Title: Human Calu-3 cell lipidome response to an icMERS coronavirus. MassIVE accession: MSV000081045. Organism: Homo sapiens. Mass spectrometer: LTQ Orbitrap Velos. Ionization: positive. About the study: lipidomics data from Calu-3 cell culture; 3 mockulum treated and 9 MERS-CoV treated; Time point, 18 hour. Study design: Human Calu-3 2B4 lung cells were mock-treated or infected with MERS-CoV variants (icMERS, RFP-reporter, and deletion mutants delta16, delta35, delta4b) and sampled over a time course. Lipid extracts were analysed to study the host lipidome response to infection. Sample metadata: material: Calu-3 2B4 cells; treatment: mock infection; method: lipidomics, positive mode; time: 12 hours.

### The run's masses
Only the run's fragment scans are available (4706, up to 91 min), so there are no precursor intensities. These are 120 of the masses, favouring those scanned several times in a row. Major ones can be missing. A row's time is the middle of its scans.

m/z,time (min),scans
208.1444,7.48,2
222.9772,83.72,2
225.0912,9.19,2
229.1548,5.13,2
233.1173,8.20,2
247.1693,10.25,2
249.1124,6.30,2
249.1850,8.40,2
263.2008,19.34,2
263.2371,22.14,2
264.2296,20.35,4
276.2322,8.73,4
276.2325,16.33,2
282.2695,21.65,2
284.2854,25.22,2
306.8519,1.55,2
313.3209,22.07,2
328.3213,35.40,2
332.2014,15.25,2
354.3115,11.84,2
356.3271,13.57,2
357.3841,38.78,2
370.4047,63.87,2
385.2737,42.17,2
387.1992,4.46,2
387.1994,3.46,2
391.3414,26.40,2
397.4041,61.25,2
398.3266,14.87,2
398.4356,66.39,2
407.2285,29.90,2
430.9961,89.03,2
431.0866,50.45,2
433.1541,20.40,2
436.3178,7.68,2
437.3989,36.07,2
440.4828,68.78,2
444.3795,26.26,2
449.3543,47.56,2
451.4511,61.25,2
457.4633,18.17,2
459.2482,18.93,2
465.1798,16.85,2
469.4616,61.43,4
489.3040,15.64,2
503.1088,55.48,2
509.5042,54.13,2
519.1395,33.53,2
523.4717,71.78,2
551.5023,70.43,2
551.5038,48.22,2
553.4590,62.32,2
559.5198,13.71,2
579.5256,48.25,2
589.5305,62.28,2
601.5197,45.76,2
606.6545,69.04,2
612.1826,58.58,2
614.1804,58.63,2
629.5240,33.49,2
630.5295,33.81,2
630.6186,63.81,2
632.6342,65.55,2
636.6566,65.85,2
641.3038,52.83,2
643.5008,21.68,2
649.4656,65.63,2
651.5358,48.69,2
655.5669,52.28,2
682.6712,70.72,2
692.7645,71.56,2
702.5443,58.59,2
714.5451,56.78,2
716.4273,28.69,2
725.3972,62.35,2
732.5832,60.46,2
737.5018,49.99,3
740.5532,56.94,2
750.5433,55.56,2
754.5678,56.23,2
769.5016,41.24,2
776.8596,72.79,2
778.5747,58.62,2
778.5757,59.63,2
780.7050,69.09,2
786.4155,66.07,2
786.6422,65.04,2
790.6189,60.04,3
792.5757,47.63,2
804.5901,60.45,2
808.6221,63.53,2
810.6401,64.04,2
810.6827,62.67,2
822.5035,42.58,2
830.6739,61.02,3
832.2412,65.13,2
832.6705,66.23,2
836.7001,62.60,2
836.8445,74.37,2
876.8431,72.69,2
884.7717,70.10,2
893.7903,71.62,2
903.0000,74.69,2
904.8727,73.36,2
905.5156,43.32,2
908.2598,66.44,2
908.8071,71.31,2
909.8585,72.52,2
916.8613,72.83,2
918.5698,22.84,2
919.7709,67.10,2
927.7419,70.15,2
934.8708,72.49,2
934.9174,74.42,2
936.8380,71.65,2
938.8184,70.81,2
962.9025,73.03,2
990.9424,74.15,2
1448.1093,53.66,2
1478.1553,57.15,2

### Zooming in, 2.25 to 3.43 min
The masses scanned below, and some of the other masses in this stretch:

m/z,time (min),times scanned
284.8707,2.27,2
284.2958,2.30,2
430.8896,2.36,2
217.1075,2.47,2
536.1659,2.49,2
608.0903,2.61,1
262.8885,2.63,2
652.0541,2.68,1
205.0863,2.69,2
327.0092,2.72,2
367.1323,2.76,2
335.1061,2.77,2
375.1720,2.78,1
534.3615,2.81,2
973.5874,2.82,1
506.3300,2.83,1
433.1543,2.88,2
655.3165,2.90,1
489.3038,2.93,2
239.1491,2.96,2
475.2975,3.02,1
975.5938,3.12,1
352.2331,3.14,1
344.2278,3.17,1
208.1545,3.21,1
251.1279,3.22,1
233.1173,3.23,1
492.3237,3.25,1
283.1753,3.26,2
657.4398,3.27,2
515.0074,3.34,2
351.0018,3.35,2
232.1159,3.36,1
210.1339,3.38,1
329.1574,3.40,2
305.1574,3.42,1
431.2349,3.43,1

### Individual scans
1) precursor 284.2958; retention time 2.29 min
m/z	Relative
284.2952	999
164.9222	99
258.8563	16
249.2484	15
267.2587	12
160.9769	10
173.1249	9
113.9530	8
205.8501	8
Best ion formula, uncertain: C18H38NO+.

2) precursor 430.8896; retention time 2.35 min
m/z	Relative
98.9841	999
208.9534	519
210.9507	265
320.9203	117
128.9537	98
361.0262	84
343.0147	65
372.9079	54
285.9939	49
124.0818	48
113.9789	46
Reads as inorganic or metal-containing ion. (p = 0.80)

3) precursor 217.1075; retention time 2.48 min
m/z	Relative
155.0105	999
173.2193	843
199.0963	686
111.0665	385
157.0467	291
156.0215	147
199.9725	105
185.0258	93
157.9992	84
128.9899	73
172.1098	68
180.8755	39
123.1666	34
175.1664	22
Losses from the precursor: H2O to 199.0963. Fragments with one fitting formula: 111.0665 C4H7N4+.

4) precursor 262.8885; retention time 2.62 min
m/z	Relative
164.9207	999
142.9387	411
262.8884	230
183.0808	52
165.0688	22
Reads as inorganic or metal-containing ion. (p = 0.65)

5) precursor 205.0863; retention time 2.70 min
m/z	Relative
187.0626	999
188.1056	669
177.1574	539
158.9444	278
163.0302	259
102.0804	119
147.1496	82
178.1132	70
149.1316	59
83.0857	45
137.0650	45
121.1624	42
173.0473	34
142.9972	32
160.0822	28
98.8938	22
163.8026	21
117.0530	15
Composition C12H13O3+; not identified further. This scan alone may not settle the call. Much of the strong signal is not assigned to this ion.

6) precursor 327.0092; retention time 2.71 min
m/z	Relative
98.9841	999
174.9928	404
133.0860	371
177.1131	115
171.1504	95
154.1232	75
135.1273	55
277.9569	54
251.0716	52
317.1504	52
Best ion formula, uncertain: C9H19Cl3O4P+. (p = 0.76).
Structure candidates for C9H18Cl3O4P [M+H]+, most likely first:
0.16 Tris(2-chloropropyl) phosphate, CC(Cl)COP(=O)(OCC(C)Cl)OCC(C)Cl
0.05 Tris(1-chloro-2-propyl)phosphate, CC(CCl)OP(=O)(OC(C)CCl)OC(C)CCl
0.79 other

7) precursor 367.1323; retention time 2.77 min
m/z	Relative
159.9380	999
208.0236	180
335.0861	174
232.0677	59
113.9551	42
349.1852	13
Composition C17H23N2O5S+; not identified further. This scan alone may not settle the call. Much of the strong signal is not assigned to this ion.

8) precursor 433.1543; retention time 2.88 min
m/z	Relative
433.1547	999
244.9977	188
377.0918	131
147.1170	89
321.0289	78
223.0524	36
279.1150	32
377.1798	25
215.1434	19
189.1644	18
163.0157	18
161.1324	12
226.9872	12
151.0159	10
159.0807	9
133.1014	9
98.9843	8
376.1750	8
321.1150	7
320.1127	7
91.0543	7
Candidate ion formulas, none certain: C24H27NaO4P+, score 0.15. Losses from the precursor: C4H8 to 377.0918. Fragments with one fitting formula: 161.1324 C12H17+, 147.1170 C11H15+.

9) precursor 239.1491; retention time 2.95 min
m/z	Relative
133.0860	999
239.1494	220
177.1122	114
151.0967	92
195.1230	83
[M+H]+ of C10H22O6; best candidate, uncertain: pentaethylene glycol, OCCOCCOCCOCCOCCO. (p = 0.68).
Structure candidates for C10H22O6 [M+H]+, most likely first:
0.68 pentaethylene glycol, OCCOCCOCCOCCOCCO
0.32 other
Peaks:
239.1494 C10H23O6+ precursor
195.1230 C8H19O5+
177.1122 C8H17O4+
151.0967 C6H15O4+
133.0860 C6H13O3+

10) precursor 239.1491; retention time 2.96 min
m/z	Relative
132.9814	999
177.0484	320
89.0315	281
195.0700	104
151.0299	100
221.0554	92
Composition C10H23O6+; not identified further. This scan alone may not settle the call. Much of the strong signal is not assigned to this ion.

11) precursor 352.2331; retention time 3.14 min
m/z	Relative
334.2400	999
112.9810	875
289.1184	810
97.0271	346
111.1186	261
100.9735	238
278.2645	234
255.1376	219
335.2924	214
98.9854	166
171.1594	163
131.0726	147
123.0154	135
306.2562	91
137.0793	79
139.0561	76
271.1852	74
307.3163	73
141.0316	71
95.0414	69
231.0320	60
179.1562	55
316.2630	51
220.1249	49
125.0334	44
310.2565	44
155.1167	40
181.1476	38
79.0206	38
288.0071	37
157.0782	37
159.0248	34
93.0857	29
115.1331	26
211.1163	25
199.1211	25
Best ion formula, uncertain: C16H34NO7+. This scan alone may not settle the call. Much of the strong signal is not assigned to this ion.

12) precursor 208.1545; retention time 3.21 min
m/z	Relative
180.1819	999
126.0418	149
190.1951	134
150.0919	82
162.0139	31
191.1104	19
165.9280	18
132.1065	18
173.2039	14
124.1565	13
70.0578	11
Best ion formula, uncertain: C9H22NO4+. This scan alone may not settle the call. Much of the strong signal is not assigned to this ion.

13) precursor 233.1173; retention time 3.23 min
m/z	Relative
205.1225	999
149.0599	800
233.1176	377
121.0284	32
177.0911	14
Tentatively 5-(4-ethoxyphenyl)-3-methyl-5-oxopentanoic acid, CCOc1ccc(C(=O)CC(C)CC(=O)O)cc1 or a related isomer (C14H18O4, [M+H-H2O]+). (p = 0.52).
Structure candidates for C14H18O4 [M+H-H2O]+, most likely first:
0.29 5-(4-ethoxyphenyl)-3-methyl-5-oxopentanoic acid, CCOc1ccc(C(=O)CC(C)CC(=O)O)cc1
0.71 other
Peaks:
233.1176 C14H17O3+ precursor
205.1225 C13H17O2+
149.0599 C9H9O2+

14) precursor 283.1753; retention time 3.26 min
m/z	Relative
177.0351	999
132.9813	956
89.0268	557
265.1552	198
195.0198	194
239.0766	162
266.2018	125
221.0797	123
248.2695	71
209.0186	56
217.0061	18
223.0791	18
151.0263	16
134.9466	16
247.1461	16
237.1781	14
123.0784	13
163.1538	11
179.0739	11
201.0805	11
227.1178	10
Composition C12H27O7+; not identified further. This scan alone may not settle the call. Much of the strong signal is not assigned to this ion.

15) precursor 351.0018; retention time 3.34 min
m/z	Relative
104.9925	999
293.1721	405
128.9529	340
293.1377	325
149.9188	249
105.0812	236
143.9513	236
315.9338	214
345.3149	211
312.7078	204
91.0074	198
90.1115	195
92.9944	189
Probably not a sample metabolite as such: salt cluster ion, C8H12O8Na5+. This scan alone may not settle the call. (p = 0.77)

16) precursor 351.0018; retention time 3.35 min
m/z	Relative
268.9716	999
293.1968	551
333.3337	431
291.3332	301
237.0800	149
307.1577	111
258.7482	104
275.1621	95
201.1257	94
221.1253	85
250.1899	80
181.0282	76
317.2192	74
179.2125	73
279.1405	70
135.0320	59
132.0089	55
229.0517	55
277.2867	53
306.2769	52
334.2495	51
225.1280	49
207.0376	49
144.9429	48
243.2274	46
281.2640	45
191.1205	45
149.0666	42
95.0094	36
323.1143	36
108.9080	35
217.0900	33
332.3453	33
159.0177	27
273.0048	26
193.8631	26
Probably not a sample metabolite as such: salt cluster ion, C8H12O8Na5+. This scan alone may not settle the call. (p = 0.77)

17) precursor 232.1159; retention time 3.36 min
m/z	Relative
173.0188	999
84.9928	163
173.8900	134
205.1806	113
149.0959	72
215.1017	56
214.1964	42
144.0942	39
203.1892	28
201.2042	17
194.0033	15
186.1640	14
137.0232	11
Composition C8H19NNaO5+; not identified further. This ion alone may not settle the call. Much of the strong signal is not assigned to this ion.

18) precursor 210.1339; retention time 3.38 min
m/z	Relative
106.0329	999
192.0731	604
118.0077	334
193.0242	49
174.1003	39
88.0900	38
Composition C8H20NO5+; not identified further. This scan alone may not settle the call. Much of the strong signal is not assigned to this ion.

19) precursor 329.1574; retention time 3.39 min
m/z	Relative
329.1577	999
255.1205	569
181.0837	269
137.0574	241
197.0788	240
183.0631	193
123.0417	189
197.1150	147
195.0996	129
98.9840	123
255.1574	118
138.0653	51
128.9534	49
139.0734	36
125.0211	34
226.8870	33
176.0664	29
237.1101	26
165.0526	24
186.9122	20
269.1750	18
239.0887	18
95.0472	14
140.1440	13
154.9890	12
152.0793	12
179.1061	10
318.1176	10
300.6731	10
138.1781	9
Candidate ion formulas, none certain: C14H26NaO7+, score 0.18. Losses from the precursor: C2H2O3 to 255.1574, C5H8O4 to 197.1150.

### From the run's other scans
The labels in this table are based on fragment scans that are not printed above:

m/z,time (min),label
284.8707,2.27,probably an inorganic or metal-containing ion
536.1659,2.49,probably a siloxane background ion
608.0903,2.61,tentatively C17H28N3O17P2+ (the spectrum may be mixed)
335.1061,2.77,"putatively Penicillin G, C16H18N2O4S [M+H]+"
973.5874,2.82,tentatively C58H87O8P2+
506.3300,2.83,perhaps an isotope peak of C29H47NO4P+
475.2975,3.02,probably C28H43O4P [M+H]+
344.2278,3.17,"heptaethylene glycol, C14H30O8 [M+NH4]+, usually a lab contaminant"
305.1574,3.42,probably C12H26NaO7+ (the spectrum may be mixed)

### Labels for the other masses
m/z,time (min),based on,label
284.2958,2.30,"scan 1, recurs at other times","tentatively C18H38NO+ (perhaps background, or a peak's tail)"
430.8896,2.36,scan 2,probably an inorganic or metal-containing ion
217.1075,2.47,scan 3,not assigned
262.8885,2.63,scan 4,probably an inorganic or metal-containing ion
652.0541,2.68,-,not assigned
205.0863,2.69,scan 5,probably C12H13O3+ (the spectrum may be mixed)
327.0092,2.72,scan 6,tentatively C9H19Cl3O4P+
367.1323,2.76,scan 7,probably C17H23N2O5S+ (the spectrum may be mixed)
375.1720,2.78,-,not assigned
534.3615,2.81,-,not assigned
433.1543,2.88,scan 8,not assigned
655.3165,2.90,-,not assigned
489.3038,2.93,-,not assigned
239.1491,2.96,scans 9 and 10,"tentatively pentaethylene glycol, C10H22O6 [M+H]+, usually a lab contaminant"
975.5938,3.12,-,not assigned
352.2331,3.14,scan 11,tentatively C16H34NO7+ (the spectrum may be mixed)
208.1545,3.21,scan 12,tentatively C9H22NO4+ (the spectrum may be mixed)
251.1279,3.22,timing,probably [M+H]+ of the molecule that gives 233.1173 (C14H18O4)
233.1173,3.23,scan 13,"tentatively 5-(4-ethoxyphenyl)-3-methyl-5-oxopentanoic acid or an isomer, C14H18O4 [M+H-H2O]+"
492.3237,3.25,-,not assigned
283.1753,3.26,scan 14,probably C12H27O7+ (the spectrum may be mixed)
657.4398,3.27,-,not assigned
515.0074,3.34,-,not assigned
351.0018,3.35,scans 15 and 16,probably a salt cluster ion
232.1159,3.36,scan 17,probably C8H19NNaO5+ (the spectrum may be mixed)
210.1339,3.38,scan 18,probably C8H20NO5+ (the spectrum may be mixed)
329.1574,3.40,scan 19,not assigned
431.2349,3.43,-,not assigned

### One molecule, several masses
- At 3.23 min, 2 masses probably come from one molecule, tentatively 5-(4-ethoxyphenyl)-3-methyl-5-oxopentanoic acid or an isomer (C14H18O4): 233.1173 [M+H-H2O]+ and 251.1279 [M+H]+.